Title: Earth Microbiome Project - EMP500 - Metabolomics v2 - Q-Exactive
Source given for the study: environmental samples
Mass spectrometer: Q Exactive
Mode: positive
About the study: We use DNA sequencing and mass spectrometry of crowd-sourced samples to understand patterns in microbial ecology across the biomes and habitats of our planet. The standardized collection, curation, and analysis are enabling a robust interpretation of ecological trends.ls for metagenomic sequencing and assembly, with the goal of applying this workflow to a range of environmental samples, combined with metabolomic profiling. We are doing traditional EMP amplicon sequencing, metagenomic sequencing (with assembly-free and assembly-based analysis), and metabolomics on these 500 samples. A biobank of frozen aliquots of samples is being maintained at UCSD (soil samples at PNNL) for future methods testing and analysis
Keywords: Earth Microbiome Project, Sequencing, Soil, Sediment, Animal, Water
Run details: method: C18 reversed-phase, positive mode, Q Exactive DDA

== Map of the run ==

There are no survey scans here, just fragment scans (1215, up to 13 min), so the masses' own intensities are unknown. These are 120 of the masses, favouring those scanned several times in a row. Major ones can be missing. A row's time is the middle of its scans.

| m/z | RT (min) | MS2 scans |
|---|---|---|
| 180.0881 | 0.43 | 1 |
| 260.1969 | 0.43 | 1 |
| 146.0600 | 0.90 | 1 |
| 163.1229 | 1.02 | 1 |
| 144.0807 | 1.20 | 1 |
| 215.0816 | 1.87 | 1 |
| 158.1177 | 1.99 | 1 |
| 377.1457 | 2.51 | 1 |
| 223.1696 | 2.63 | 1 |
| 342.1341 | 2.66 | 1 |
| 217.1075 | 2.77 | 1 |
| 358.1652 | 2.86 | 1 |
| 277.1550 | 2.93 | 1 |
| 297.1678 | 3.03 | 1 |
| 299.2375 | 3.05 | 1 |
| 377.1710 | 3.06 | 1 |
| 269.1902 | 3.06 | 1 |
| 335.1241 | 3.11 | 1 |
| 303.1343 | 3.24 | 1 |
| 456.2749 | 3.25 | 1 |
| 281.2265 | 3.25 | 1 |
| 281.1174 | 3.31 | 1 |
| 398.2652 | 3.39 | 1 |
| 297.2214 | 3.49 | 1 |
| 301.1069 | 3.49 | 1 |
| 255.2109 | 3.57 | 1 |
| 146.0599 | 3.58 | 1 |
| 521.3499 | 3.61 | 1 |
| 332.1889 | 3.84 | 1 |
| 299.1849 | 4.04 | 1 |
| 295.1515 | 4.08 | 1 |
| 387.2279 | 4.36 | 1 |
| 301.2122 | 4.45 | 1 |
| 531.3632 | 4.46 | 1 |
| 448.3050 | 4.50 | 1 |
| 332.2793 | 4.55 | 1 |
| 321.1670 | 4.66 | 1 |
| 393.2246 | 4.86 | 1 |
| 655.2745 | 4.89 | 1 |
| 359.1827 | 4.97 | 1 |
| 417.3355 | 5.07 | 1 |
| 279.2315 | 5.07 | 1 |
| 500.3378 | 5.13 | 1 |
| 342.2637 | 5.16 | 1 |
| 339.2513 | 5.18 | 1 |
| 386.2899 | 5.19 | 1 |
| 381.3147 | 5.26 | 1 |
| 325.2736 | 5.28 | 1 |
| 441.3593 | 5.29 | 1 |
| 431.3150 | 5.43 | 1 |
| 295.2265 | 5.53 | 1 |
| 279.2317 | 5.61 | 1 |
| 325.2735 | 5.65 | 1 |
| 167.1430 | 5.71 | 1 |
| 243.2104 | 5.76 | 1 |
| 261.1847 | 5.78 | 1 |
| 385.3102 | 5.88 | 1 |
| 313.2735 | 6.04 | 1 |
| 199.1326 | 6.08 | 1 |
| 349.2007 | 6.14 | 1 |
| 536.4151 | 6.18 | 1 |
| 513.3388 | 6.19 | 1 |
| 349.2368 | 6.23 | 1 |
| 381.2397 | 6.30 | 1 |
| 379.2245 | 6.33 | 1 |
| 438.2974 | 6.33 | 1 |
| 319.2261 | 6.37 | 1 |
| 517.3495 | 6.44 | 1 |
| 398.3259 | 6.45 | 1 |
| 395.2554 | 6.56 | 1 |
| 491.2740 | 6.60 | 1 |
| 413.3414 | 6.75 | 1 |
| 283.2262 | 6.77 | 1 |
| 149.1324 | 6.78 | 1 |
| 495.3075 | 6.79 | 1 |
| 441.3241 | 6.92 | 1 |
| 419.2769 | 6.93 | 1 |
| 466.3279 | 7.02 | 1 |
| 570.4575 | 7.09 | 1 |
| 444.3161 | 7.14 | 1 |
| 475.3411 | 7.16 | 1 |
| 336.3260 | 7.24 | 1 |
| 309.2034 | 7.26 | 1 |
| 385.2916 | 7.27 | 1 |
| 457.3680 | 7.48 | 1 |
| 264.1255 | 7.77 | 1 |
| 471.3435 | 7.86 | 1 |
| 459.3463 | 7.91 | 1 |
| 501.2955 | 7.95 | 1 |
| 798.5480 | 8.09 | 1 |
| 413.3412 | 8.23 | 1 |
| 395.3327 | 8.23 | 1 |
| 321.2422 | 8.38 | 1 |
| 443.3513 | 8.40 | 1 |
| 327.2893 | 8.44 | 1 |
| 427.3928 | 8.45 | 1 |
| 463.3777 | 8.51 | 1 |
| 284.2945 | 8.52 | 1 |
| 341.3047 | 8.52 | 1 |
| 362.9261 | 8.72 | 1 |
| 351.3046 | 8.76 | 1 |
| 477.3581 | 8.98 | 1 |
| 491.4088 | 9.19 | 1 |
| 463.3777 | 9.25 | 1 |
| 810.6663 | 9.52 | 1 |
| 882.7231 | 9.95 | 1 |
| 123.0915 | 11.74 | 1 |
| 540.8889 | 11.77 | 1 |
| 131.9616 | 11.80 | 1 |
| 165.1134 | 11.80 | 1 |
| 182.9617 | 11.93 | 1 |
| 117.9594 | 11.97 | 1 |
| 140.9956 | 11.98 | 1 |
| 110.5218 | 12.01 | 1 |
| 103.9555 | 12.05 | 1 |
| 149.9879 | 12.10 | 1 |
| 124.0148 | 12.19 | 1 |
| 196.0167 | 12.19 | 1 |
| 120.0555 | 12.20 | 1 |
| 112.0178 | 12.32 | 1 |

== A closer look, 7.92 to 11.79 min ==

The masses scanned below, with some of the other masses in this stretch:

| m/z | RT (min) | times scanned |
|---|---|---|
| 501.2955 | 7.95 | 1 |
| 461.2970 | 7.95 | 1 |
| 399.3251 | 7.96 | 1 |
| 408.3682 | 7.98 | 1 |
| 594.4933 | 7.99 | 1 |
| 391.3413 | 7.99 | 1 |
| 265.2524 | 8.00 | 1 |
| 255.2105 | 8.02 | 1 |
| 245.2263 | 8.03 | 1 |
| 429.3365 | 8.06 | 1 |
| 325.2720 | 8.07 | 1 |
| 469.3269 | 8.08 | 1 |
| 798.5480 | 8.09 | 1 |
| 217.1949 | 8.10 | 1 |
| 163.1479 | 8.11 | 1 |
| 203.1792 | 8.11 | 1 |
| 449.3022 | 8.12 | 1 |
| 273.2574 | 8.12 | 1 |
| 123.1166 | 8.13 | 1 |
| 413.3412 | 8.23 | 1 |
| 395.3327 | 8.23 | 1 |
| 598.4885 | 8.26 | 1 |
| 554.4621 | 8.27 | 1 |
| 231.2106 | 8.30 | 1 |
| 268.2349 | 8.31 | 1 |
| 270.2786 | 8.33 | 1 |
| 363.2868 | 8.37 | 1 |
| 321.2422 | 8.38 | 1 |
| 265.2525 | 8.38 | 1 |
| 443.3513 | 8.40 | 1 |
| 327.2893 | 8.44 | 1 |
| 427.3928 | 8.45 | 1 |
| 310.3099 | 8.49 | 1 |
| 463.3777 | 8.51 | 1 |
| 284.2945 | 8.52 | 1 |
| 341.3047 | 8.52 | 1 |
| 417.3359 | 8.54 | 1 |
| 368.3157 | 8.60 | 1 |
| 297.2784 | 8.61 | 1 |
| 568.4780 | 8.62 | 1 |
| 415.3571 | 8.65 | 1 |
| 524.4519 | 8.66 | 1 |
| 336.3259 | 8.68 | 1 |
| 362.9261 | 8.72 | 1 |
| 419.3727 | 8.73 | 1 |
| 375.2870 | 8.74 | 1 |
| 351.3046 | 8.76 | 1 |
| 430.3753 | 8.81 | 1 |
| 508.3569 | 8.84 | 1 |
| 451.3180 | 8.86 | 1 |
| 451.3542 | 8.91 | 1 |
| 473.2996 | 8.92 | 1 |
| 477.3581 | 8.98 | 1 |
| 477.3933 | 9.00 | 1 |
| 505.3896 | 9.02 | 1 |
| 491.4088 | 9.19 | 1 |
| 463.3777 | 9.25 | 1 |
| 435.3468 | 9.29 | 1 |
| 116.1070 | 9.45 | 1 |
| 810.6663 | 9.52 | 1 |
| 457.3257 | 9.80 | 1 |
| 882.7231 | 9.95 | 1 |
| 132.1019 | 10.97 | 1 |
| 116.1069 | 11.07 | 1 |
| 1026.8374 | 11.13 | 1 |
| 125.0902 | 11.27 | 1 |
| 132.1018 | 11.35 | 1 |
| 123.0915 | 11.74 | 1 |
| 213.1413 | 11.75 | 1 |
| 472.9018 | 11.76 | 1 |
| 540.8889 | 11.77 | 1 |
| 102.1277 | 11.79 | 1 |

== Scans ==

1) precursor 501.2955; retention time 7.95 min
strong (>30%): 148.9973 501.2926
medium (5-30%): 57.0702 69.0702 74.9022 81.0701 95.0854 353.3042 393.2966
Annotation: Best ion formula, uncertain: C26H43O9+. What was isolated is the M+2 isotope of that ion.

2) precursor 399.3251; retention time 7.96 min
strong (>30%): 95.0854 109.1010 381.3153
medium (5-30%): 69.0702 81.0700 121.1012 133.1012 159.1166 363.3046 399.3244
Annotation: Assigned product ions: 381.3153 C27H41O+, 133.1012 C10H13+, 109.1010 C8H13+, 95.0854 C7H11+, 81.0700 C6H9+, 69.0702 C5H9+. Composition C27H43O2+; not identified further.

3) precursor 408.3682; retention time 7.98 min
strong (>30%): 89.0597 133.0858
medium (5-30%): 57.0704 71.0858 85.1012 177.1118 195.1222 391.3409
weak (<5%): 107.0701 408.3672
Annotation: Losses from the precursor: NH3 to 391.3409. Assigned ions: 391.3409 C22H47O5+, 195.1222 C8H19O5+. Tentatively 2-[2-[2-(2-tetradecoxyethoxy)ethoxy]ethoxy]ethanol, CCCCCCCCCCCCCCOCCOCCOCCOCCO or a related isomer (C22H46O5, [M+NH4]+). Class: Organooxygen compounds.

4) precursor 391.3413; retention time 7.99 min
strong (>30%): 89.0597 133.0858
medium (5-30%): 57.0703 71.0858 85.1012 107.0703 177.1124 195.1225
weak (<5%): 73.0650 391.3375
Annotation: Elutes with scan 3, and together they fit one molecule, C22H46O5, as [M+NH4]+ there and [M+H]+ here. That would make the ion C22H47O5+.

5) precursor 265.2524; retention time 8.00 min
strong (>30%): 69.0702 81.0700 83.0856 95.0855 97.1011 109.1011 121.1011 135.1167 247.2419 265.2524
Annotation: Assigned ions: 95.0855 C7H11+, 69.0702 C5H9+. Composition C18H33O+; not identified further.

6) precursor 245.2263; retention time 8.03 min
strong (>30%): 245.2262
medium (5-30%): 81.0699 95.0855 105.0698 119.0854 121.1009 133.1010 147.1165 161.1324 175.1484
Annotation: Fragment formulas: 161.1324 C12H17+, 133.1010 C10H13+. Composition C18H29+; not identified further. Possibly formed in the source.

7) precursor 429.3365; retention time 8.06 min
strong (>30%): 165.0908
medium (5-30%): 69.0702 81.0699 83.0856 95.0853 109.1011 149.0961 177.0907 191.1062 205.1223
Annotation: Peaks explained: 205.1223 C13H17O2+, 165.0908 C10H13O2+. Composition C28H45O3+; not identified further. Class: Prenol lipids.

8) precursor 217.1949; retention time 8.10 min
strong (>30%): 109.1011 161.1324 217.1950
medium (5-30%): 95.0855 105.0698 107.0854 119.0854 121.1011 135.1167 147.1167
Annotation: Fragments: 161.1324 C12H17+, 147.1167 C11H15+, 121.1011 C9H13+, 109.1011 C8H13+, 107.0854 C8H11+, 95.0855 C7H11+. Composition C16H25+; not identified further.

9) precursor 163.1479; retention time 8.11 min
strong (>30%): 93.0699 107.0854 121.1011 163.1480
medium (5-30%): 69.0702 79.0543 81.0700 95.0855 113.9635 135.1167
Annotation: Fragments: 121.1011 C9H13+, 107.0854 C8H11+, 93.0699 C7H9+. Composition C12H19+; not identified further.

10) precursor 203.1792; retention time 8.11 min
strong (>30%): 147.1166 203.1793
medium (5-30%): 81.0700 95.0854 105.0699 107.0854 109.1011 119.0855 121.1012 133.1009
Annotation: Assigned product ions: 147.1166 C11H15+, 107.0854 C8H11+, 95.0854 C7H11+. Composition C15H23+; not identified further.

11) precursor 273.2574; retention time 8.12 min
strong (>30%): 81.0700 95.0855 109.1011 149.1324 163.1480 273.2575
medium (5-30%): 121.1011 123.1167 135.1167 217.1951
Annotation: Assigned ions: 163.1480 C12H19+, 149.1324 C11H17+, 121.1011 C9H13+, 109.1011 C8H13+, 95.0855 C7H11+, 81.0700 C6H9+. Composition C20H33+; not identified further.

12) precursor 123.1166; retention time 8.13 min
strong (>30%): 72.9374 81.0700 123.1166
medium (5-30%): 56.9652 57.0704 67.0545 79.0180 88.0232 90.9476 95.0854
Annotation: Fragments: 95.0854 C7H11+, 81.0700 C6H9+, 67.0545 C5H7+, 57.0704 C4H9+. Composition C9H15+; not identified further.

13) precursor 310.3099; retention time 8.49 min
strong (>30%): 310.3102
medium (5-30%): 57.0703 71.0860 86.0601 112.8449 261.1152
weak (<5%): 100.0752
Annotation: Assigned ions: 100.0752 C5H10NO+, 86.0601 C4H8NO+, 71.0860 C5H11+, 57.0703 C4H9+. C20H40NO+; most likely C20H39NO as [M+H]+. No structure assigned.

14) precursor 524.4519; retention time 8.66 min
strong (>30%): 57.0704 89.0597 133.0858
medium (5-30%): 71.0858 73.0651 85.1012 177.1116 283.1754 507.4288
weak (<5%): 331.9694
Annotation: Fragments: 283.1754 C12H27O7+, 85.1012 C6H13+, 73.0651 C4H9O+, 71.0858 C5H11+, 57.0704 C4H9+. Tentatively CCCCCCCCCCCCCCCCOCCOCCOCCOCCOCCOCCO or a related isomer (C28H58O7, [M+NH4]+). Class: Organooxygen compounds.

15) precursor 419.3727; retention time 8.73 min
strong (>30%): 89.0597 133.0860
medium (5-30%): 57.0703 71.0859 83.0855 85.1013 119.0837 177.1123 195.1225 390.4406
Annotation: C24H51O5+; most likely C24H50O5 as [M+H]+. No structure assigned. Class: Organooxygen compounds.
Possible structures for C24H50O5 [M+H]+ (probability): 49% 2-[2-[2-(2-hexadecoxyethoxy)ethoxy]ethoxy]ethanol, CCCCCCCCCCCCCCCCOCCOCCOCCOCCO; 51% something else

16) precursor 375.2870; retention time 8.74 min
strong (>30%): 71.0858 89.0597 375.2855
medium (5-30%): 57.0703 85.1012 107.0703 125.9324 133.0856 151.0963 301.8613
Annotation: Composition C22H40NaO3+; not identified further. Another ion of the same compound would help confirm this.

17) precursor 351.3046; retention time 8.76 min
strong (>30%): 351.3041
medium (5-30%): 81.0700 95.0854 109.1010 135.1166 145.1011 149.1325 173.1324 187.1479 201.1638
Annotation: Peaks explained: 187.1479 C14H19+, 95.0854 C7H11+. Best ion formula, uncertain: C26H39+.

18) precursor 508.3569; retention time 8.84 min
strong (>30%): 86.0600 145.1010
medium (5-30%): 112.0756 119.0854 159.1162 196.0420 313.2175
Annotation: Fragments with one fitting formula: 159.1162 C12H15+, 145.1010 C11H13+, 119.0854 C9H11+, 112.0756 C6H10NO+, 86.0600 C4H8NO+. No confident formula. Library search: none.

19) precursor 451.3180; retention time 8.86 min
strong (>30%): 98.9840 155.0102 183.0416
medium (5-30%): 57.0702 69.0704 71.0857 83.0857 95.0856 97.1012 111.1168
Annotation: Assigned product ions: 183.0416 C5H12O5P+, 155.0102 C3H8O5P+, 98.9840 H4O4P+. Probably LPA O-20:1, C23H47O6P, as [M+H]+.

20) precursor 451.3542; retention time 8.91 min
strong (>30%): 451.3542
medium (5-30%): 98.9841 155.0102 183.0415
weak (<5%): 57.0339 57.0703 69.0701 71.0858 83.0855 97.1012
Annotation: Composition C29H48NaO2+; not identified further. Another ion of the same compound would help confirm this.

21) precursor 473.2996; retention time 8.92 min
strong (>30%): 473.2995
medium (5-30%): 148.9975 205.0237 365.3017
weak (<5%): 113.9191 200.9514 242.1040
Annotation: Appears at about the same time as scan 19, and the two masses fit one molecule, C23H47O6P, as [M+H]+ there and [M+Na]+ here. That would make the ion C23H47NaO6P+.

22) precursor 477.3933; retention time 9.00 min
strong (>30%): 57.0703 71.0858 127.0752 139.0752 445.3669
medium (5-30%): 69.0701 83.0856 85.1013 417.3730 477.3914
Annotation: Fragments: 445.3669 C29H49O3+, 139.0752 C8H11O2+, 127.0752 C7H11O2+, 71.0858 C5H11+, 69.0701 C5H9+, 57.0703 C4H9+. Composition C30H53O4+; not identified further.

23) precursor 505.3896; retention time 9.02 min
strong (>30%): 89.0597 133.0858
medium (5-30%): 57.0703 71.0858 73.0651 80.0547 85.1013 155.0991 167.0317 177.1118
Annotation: Fragments with one fitting formula: 133.0858 C6H13O3+, 89.0597 C4H9O2+, 73.0651 C4H9O+, 71.0858 C5H11+, 57.0703 C4H9+. Often a marker: 133.0858 (polyethylene glycol unit), 89.0597 (polyethylene glycol unit); isomers are possible. No confident formula. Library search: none.

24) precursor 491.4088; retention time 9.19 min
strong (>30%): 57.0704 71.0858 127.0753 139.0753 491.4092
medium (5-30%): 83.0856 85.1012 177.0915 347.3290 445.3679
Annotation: Fragment formulas: 445.3679 C29H49O3+, 177.0915 C11H13O2+, 139.0753 C8H11O2+, 127.0753 C7H11O2+, 71.0858 C5H11+, 57.0704 C4H9+. Composition C31H55O4+; not identified further.

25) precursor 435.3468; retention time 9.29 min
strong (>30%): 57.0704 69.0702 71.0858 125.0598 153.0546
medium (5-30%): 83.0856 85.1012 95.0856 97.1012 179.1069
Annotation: Peaks explained: 153.0546 C8H9O3+, 57.0704 C4H9+. Composition C27H47O4+; not identified further.

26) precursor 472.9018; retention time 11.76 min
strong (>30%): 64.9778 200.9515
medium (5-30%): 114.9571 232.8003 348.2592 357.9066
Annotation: Reads as inorganic or metal-containing ion.

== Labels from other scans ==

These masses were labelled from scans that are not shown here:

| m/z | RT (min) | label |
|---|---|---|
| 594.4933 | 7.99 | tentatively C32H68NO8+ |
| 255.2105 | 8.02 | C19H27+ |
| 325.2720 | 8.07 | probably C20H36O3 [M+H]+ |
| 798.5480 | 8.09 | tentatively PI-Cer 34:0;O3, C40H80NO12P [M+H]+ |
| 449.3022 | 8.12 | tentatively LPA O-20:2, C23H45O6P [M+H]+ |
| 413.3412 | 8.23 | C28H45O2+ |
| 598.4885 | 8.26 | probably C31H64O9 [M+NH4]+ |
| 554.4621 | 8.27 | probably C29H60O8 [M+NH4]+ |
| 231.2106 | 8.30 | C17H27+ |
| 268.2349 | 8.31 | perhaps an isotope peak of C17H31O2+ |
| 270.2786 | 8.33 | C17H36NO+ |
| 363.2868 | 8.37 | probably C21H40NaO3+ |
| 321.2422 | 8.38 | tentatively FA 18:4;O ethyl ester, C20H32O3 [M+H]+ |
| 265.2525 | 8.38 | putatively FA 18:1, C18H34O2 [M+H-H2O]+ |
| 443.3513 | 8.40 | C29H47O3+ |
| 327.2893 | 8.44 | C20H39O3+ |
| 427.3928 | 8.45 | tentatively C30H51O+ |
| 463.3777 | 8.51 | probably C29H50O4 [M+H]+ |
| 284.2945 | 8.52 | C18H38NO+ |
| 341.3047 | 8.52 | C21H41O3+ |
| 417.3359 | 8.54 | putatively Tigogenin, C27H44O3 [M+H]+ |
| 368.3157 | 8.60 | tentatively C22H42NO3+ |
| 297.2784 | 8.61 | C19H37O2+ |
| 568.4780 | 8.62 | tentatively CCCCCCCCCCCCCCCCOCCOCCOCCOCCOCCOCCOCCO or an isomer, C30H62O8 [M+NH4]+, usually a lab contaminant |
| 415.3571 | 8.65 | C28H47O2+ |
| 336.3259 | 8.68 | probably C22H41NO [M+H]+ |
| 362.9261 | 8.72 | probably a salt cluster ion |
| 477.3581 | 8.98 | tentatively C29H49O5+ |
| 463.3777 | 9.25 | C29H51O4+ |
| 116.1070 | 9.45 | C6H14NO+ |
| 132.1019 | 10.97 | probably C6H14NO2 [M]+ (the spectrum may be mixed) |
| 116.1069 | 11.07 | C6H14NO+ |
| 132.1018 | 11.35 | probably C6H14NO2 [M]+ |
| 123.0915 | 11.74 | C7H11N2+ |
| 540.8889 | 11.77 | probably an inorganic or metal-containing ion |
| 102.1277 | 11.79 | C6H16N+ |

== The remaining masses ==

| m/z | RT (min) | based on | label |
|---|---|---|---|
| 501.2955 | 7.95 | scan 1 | perhaps an isotope peak of C26H43O9+ |
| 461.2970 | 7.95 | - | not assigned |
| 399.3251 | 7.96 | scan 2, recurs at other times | C27H43O2+ (perhaps background, or a peak's tail) |
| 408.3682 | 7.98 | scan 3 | tentatively 2-[2-[2-(2-tetradecoxyethoxy)ethoxy]ethoxy]ethanol or an isomer, C22H46O5 [M+NH4]+, usually a lab contaminant |
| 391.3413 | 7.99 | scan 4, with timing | probably [M+H]+ of the molecule that gives 408.3682 (C22H46O5), usually a lab contaminant |
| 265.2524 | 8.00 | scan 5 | C18H33O+ |
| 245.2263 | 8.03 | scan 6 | C18H29+ |
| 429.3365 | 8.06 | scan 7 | C28H45O3+ |
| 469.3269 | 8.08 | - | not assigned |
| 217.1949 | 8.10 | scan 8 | C16H25+ |
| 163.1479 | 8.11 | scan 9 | C12H19+ |
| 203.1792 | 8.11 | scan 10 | C15H23+ |
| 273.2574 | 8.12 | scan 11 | C20H33+ |
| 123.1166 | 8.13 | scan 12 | C9H15+ |
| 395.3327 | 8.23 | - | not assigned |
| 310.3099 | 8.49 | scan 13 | probably C20H39NO [M+H]+ |
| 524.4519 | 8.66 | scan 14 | tentatively CCCCCCCCCCCCCCCCOCCOCCOCCOCCOCCOCCO or an isomer, C28H58O7 [M+NH4]+, usually a lab contaminant |
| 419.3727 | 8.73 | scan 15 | probably C24H50O5 [M+H]+ |
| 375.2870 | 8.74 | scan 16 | probably C22H40NaO3+ |
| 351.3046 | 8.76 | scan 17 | tentatively C26H39+ |
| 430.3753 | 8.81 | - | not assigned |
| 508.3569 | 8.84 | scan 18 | not assigned |
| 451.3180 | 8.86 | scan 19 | likely LPA O-20:1, C23H47O6P [M+H]+ |
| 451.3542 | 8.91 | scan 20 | probably C29H48NaO2+ |
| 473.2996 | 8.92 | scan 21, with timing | probably [M+Na]+ of the molecule that gives 451.3180 (likely LPA O-20:1) |
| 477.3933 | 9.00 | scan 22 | C30H53O4+ |
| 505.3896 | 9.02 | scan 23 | not assigned |
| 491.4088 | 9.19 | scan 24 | C31H55O4+ |
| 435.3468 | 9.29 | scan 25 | C27H47O4+ |
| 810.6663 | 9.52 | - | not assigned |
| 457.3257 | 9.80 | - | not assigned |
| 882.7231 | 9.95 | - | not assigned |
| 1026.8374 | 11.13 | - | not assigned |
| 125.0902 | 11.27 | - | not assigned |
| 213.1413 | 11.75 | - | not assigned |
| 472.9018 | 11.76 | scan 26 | probably an inorganic or metal-containing ion |

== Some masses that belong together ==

- At 7.98 min, 2 masses probably come from one molecule, tentatively 2-[2-[2-(2-tetradecoxyethoxy)ethoxy]ethoxy]ethanol or an isomer (C22H46O5), usually a lab contaminant: 408.3682 [M+NH4]+ and 391.3413 [M+H]+.
- At 8.86 min, 2 masses probably come from one molecule, likely LPA O-20:1 (C23H47O6P): 451.3180 [M+H]+ and 473.2996 [M+Na]+.